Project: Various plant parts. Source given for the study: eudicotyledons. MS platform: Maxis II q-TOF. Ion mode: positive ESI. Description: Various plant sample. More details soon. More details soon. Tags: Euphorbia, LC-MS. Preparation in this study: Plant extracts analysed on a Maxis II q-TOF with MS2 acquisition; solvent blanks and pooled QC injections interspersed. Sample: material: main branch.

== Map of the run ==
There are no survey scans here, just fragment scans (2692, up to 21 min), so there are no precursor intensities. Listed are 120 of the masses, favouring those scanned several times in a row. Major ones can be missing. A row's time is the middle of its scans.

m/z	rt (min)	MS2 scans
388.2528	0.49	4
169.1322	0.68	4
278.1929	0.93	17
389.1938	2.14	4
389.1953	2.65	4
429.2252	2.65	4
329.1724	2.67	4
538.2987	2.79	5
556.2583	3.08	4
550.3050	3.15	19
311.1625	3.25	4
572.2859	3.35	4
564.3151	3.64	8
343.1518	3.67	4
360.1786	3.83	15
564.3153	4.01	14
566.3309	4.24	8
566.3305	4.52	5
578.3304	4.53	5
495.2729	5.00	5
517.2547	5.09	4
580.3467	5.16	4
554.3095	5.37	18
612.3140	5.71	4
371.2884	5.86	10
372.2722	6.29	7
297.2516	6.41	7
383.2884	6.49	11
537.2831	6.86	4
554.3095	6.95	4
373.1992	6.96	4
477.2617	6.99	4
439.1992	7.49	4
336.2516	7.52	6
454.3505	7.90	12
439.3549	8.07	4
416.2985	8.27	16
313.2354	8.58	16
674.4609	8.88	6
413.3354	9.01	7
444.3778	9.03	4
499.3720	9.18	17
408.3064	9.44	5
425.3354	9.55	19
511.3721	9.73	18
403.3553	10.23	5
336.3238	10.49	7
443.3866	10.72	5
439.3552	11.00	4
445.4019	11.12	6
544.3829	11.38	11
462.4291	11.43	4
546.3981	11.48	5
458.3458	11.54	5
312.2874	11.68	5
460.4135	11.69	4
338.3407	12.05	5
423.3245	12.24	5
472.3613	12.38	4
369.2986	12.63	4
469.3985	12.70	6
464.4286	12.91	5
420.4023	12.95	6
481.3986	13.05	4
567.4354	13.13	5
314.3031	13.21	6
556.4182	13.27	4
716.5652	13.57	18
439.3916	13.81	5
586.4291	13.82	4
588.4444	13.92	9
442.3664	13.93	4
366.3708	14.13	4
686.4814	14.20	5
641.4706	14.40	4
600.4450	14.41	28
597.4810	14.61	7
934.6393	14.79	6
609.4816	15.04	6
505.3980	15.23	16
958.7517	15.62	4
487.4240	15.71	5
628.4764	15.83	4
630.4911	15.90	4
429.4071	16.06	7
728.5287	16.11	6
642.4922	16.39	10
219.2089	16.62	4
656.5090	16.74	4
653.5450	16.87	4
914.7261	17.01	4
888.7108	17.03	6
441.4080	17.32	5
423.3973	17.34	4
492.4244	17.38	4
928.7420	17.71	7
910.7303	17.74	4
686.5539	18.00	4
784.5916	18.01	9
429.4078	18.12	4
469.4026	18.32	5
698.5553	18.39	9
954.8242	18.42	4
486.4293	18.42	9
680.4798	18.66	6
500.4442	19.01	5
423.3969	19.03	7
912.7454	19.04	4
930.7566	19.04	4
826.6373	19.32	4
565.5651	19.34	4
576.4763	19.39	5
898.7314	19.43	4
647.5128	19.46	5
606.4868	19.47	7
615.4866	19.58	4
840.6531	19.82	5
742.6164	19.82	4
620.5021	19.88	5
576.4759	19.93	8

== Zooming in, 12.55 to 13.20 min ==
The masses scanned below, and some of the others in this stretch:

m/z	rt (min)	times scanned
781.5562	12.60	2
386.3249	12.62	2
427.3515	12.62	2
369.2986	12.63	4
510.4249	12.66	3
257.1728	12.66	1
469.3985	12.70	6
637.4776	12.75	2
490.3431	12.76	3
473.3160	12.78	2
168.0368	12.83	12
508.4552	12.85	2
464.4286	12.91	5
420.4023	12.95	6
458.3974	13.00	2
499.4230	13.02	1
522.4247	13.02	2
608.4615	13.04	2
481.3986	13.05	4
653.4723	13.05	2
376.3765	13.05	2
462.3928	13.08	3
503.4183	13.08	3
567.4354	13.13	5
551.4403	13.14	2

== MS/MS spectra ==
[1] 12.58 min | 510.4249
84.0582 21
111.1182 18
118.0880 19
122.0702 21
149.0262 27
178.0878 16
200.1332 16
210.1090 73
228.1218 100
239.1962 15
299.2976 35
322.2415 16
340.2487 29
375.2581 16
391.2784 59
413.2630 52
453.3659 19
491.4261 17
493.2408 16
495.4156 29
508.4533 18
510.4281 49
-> Tentative composition C29H56N3O4+. Another ion of the same compound would help confirm this.

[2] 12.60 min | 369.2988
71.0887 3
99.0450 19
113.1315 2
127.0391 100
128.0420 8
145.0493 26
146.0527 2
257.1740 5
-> Likely formula C22H40O4 ([M+H]+, ion C22H41O4+). Class: Fatty Acyls.
Assigned peaks:
  257.1740: C14H25O4+ (loss of C8H16)
  145.0493: C6H9O4+
  127.0391: C6H7O3+
  99.0450: C5H7O2+

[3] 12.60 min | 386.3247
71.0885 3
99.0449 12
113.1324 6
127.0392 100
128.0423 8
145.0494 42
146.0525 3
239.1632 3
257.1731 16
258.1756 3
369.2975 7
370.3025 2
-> Elutes with scan 2, and together they fit one molecule, C22H40O4, as [M+H]+ there and [M+NH4]+ here. So this ion is probably C22H44NO4+.
Assigned peaks:
  369.2975: C22H41O4+ (loss of NH3)
  257.1731: C14H25O4+ (loss of C8H19N)
  145.0494: C6H9O4+
  127.0392: C6H7O3+
  113.1324: C8H17+
  99.0449: C5H7O2+

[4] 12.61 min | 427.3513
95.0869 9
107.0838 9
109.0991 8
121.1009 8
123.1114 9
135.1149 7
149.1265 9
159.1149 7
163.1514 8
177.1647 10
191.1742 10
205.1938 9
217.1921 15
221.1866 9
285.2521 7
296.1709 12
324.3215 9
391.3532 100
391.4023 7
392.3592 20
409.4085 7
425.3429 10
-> By mass alone: 149.1265 C6H17N2O2+, 95.0869 C7H11+. Tentative formulas, best first: C24H47N2O4+, score 0.31.

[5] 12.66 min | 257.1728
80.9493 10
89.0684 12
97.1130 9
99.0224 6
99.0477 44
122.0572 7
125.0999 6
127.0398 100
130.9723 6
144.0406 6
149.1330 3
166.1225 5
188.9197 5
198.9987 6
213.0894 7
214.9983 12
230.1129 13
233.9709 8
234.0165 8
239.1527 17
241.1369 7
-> Ion formula C14H25O4+; adduct and structure open. This scan alone may not settle the call.

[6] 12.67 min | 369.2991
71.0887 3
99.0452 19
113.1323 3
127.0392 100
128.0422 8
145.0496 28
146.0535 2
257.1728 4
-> Likely formula C22H40O4 ([M+H]+, ion C22H41O4+). Class: Fatty Acyls.
Assigned peaks:
  257.1728: C14H25O4+ (loss of C8H16)
  145.0496: C6H9O4+
  127.0392: C6H7O3+
  99.0452: C5H7O2+

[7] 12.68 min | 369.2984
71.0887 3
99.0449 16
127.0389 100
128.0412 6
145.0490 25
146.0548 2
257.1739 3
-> Likely formula C22H40O4 ([M+H]+, ion C22H41O4+). Class: Fatty Acyls.
Assigned peaks:
  145.0490: C6H9O4+
  127.0389: C6H7O3+
  99.0449: C5H7O2+

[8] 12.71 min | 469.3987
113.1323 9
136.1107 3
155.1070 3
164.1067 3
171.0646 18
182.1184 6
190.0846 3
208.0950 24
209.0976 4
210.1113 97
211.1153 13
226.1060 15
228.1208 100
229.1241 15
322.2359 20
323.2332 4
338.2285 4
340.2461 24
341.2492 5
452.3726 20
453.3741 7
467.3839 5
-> The ion is best explained as C27H53N2O4+.
Assigned peaks:
  452.3726: C27H50NO4+ (loss of NH3)
  340.2461: C19H34NO4+ (loss of C8H19N)
  228.1208: C11H18NO4+
  226.1060: C11H16NO4+
  210.1113: C11H16NO3+
  208.0950: C11H14NO3+
  182.1184: C10H16NO2+
  171.0646: C8H11O4+
  113.1323: C8H17+

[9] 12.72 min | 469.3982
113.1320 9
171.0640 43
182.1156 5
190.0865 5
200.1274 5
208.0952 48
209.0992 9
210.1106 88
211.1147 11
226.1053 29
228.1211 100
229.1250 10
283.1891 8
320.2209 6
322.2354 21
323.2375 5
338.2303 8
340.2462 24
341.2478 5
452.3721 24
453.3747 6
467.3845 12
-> Formula only (level 4): ion C27H53N2O4+; adduct uncertain.
Assigned peaks:
  452.3721: C27H50NO4+ (loss of NH3)
  340.2462: C19H34NO4+ (loss of C8H19N)
  283.1891: C16H27O4+ (loss of C11H26N2)
  228.1211: C11H18NO4+
  226.1053: C11H16NO4+
  210.1106: C11H16NO3+
  208.0952: C11H14NO3+
  200.1274: C10H18NO3+
  190.0865: C11H12NO2+
  182.1156: C10H16NO2+
  171.0640: C8H11O4+
  113.1320: C8H17+

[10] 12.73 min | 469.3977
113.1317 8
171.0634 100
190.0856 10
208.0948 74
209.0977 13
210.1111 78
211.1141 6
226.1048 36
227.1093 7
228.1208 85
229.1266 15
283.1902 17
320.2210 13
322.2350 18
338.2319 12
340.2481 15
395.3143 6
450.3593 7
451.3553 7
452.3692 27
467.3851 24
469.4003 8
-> Precursor loses NH3 to 452.3692. By mass alone: 113.1317 C8H17+.

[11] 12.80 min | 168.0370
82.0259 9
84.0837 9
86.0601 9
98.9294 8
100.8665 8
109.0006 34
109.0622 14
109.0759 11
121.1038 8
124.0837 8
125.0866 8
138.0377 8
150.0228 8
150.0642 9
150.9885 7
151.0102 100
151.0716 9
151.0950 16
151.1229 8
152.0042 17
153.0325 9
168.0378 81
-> Precursor loses NH3 to 151.0102. Tentative formulas, best first: C4H7N3NaO3+, score 0.14.

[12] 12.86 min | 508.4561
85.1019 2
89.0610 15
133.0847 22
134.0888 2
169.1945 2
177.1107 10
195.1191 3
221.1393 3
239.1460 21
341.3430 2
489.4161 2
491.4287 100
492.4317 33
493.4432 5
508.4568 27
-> Likely formula C28H58O6 ([M+NH4]+, ion C28H62NO6+). Class: Organooxygen compounds.
Possible structures for C28H58O6 [M+NH4]+ (probability):
  2-[2-[2-[2-(2-octadecoxyethoxy)ethoxy]ethoxy]ethoxy]ethanol, CCCCCCCCCCCCCCCCCCOCCOCCOCCOCCOCCO (0.44)
  something else (0.56)
Assigned peaks:
  508.4568: precursor
  491.4287: C28H59O6+ (loss of NH3)
  239.1460: C10H23O6+

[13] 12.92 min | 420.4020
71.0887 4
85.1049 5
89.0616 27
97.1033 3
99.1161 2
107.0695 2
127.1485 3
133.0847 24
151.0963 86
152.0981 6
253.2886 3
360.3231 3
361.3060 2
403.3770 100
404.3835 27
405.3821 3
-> Tentatively 2-[2-(2-octadecoxyethoxy)ethoxy]ethanol, CCCCCCCCCCCCCCCCCCOCCOCCOCCO or a related isomer (C24H50O4, [M+NH4]+).
Assigned peaks:
  403.3770: C24H51O4+ (loss of NH3)
  151.0963: C6H15O4+

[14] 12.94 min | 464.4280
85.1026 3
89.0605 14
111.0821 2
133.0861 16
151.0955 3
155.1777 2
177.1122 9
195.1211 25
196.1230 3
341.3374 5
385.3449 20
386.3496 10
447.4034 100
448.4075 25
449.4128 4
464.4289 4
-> Tentatively 2-[2-[2-(2-octadecoxyethoxy)ethoxy]ethoxy]ethanol, CCCCCCCCCCCCCCCCCCOCCOCCOCCOCCO or a related isomer (C26H54O5, [M+NH4]+). Class: Organooxygen compounds.
Assigned peaks:
  464.4289: precursor
  447.4034: C26H55O5+ (loss of NH3)
  195.1211: C8H19O5+

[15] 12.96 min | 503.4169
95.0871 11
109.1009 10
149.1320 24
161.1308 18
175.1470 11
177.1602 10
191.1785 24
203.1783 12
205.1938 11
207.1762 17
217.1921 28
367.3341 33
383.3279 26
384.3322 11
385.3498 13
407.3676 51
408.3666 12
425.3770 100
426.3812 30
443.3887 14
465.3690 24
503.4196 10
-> By mass alone: 95.0871 C7H11+. Tentative formulas, best first: C31H55N2O3+, score 0.15.

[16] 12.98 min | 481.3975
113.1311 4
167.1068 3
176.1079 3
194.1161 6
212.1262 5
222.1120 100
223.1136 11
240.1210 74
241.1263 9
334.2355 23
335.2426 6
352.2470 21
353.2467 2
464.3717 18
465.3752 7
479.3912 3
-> Likely formula C28H49NO4 ([M+NH4]+, ion C28H53N2O4+). Class: Fatty Acyls.
Assigned peaks:
  464.3717: C28H50NO4+ (loss of NH3)
  352.2470: C20H34NO4+ (loss of C8H19N)
  240.1210: C12H18NO4+
  222.1120: C12H16NO3+
  212.1262: C11H18NO3+
  194.1161: C11H16NO2+

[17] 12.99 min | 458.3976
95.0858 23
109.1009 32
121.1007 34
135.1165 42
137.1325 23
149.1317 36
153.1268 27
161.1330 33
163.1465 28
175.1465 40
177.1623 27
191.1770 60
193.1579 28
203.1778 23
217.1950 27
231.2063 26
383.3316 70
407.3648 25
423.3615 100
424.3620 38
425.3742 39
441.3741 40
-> Likely formula C30H48O2 ([M+NH4]+, ion C30H52NO2+). Class: Prenol lipids.
Assigned peaks:
  441.3741: C30H49O2+ (loss of NH3)
  423.3615: C30H47O+ (loss of H2O + NH3)
  383.3316: C27H43O+ (loss of C3H9NO)
  217.1950: C16H25+
  203.1778: C15H23+
  193.1579: C13H21O+
  191.1770: C14H23+
  177.1623: C13H21+
  175.1465: C13H19+
  163.1465: C12H19+
  161.1330: C12H17+
  153.1268: C10H17O+
  149.1317: C11H17+
  137.1325: C10H17+
  135.1165: C10H15+
  121.1007: C9H13+
  109.1009: C8H13+
  95.0858: C7H11+

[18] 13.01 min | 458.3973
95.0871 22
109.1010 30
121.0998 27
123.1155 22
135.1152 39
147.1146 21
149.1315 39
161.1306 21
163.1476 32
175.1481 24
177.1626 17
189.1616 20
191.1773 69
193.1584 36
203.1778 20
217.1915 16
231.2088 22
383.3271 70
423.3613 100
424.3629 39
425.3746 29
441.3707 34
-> Likely formula C30H48O2 ([M+NH4]+, ion C30H52NO2+). Class: Prenol lipids.
Assigned peaks:
  441.3707: C30H49O2+ (loss of NH3)
  423.3613: C30H47O+ (loss of H2O + NH3)
  383.3271: C27H43O+ (loss of C3H9NO)
  231.2088: C17H27+
  203.1778: C15H23+
  193.1584: C13H21O+
  191.1773: C14H23+
  189.1616: C14H21+
  177.1626: C13H21+
  175.1481: C13H19+
  163.1476: C12H19+
  161.1306: C12H17+
  149.1315: C11H17+
  147.1146: C11H15+
  135.1152: C10H15+
  123.1155: C9H15+
  121.0998: C9H13+
  109.1010: C8H13+
  95.0871: C7H11+

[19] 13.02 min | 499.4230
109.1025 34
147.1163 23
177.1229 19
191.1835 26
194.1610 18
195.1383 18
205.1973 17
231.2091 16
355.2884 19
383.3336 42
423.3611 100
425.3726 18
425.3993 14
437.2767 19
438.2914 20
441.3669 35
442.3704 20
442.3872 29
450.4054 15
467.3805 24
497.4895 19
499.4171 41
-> Tentative composition C32H55N2O2+. Another ion of the same compound would help confirm this.
Assigned peaks:
  442.3704: C29H48NO2+ (loss of C3H7N)
  441.3669: C30H49O2+ (loss of C2H6N2)
  425.3726: C30H49O+ (loss of C2H6N2O)
  423.3611: C30H47O+ (loss of C2H8N2O)
  383.3336: C27H43O+ (loss of C5H12N2O)
  231.2091: C17H27+
  195.1383: C12H19O2+
  147.1163: C11H15+
  109.1025: C8H13+

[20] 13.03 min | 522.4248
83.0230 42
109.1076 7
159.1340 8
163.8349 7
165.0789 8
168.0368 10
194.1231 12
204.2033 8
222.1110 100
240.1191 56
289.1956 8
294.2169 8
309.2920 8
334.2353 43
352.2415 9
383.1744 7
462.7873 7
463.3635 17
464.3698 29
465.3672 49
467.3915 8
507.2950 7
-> Ion formula C30H56N3O4+; adduct and structure open. Another ion of the same compound would help confirm this.
Assigned peaks:
  465.3672: C27H49N2O4+ (loss of C3H7N)
  464.3698: C28H50NO4+ (loss of C2H6N2)
  334.2353: C20H32NO3+ (loss of C10H24N2O)
  309.2920: C19H37N2O+
  294.2169: C16H28N3O2+
  222.1110: C12H16NO3+
  83.0230: C3H3N2O+

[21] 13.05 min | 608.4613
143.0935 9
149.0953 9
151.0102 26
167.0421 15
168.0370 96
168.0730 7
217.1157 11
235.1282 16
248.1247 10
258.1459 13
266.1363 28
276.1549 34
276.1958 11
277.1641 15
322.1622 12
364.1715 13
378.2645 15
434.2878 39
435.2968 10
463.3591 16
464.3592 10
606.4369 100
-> Tentative composition C34H62N3O6+. Another ion of the same compound would help confirm this.
Assigned peaks:
  463.3591: C32H47O2+
  434.2878: C25H40NO5+ (loss of C9H22N2O)
  378.2645: C22H36NO4+
  322.1622: C17H24NO5+
  277.1641: C13H25O6+
  276.1958: C17H26NO2+
  276.1549: C11H22N3O5+
  235.1282: C9H19N2O5+
  217.1157: C9H17N2O4+
  149.0953: C10H13O+

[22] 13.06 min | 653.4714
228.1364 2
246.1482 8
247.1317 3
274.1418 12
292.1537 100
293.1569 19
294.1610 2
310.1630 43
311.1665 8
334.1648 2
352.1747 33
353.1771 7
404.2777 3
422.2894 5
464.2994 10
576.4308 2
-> Likely formula C36H61NO8 ([M+NH4]+, ion C36H65N2O8+).
Assigned peaks:
  464.2994: C26H42NO6+ (loss of C10H23NO2)
  422.2894: C24H40NO5+
  352.1747: C18H26NO6+
  310.1630: C16H24NO5+
  292.1537: C16H22NO4+
  274.1418: C16H20NO3+
  246.1482: C15H20NO2+

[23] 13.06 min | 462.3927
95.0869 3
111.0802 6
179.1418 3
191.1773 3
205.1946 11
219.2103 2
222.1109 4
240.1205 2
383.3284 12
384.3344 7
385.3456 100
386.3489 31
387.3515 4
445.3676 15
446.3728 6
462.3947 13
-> Likely formula C29H48O3 ([M+NH4]+, ion C29H52NO3+).
Assigned peaks:
  462.3947: precursor
  445.3676: C29H49O3+ (loss of NH3)
  385.3456: C27H45O+ (loss of C2H7NO2)
  383.3284: C27H43O+
  222.1109: C12H16NO3+
  205.1946: C15H25+
  111.0802: C7H11O+

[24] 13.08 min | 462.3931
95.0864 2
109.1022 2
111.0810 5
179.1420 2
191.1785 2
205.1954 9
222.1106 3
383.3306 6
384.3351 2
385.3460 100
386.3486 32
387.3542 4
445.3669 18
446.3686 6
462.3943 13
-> Likely formula C29H48O3 ([M+NH4]+, ion C29H52NO3+).
Assigned peaks:
  462.3943: precursor
  445.3669: C29H49O3+ (loss of NH3)
  385.3460: C27H45O+ (loss of C2H7NO2)
  383.3306: C27H43O+
  205.1954: C15H25+
  111.0810: C7H11O+

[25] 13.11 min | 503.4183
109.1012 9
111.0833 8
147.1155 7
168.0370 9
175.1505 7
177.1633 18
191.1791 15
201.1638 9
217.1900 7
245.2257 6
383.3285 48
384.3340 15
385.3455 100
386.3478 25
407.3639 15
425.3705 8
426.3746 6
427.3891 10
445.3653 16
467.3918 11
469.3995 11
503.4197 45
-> Ion formula C31H55N2O3+; adduct and structure open. Another ion of the same compound would help confirm this.
Assigned peaks:
  503.4197: precursor
  445.3653: C29H49O3+ (loss of C2H6N2)
  426.3746: C29H48NO+ (loss of C2H7NO2)
  425.3705: C25H49N2O3+ (loss of C6H6)
  245.2257: C18H29+
  217.1900: C11H25N2O2+
  201.1638: C15H21+
  191.1791: C14H23+
  177.1633: C13H21+
  147.1155: C11H15+
  109.1012: C8H13+

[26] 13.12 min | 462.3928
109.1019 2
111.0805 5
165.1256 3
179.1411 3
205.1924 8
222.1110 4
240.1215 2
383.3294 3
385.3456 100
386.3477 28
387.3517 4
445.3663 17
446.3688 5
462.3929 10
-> Likely formula C29H48O3 ([M+NH4]+, ion C29H52NO3+).
Assigned peaks:
  462.3929: precursor
  445.3663: C29H49O3+ (loss of NH3)
  385.3456: C27H45O+ (loss of C2H7NO2)
  205.1924: C15H25+
  111.0805: C7H11O+

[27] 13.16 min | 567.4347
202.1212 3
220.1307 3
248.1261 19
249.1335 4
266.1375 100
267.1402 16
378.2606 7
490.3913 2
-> Likely formula C32H55NO6 ([M+NH4]+, ion C32H59N2O6+).
Assigned peaks:
  378.2606: C22H36NO4+ (loss of C10H23NO2)
  266.1375: C14H20NO4+
  248.1261: C14H18NO3+

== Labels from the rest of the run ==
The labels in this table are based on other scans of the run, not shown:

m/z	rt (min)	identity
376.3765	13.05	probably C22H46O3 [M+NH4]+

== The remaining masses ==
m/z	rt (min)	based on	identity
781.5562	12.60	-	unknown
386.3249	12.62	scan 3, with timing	probably [M+NH4]+ of the molecule that gives 369.2986 (C22H40O4)
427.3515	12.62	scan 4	unknown
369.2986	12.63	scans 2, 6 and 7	probably C22H40O4 [M+H]+
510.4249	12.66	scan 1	tentatively C29H56N3O4+
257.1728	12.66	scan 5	probably C14H25O4+
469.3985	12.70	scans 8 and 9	C27H53N2O4+
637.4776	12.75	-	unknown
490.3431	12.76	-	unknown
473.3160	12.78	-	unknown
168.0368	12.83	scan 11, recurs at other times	unknown (perhaps background, or a peak's tail)
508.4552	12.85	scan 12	probably C28H58O6 [M+NH4]+
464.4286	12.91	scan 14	tentatively 2-[2-[2-(2-octadecoxyethoxy)ethoxy]ethoxy]ethanol or an isomer, C26H54O5 [M+NH4]+, usually a lab contaminant
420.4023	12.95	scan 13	tentatively 2-[2-(2-octadecoxyethoxy)ethoxy]ethanol or an isomer, C24H50O4 [M+NH4]+, usually a lab contaminant
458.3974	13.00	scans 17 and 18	probably C30H48O2 [M+NH4]+
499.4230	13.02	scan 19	tentatively C32H55N2O2+
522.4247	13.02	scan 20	probably C30H56N3O4+
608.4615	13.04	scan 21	tentatively C34H62N3O6+
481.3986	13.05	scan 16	probably C28H49NO4 [M+NH4]+
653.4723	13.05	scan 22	probably C36H61NO8 [M+NH4]+
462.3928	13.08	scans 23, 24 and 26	probably C29H48O3 [M+NH4]+
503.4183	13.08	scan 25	probably C31H55N2O3+
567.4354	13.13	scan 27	probably C32H55NO6 [M+NH4]+
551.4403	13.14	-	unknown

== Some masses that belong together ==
- At 12.63 min, 2 masses probably come from one molecule, C22H40O4: 369.2986 [M+H]+ and 386.3249 [M+NH4]+.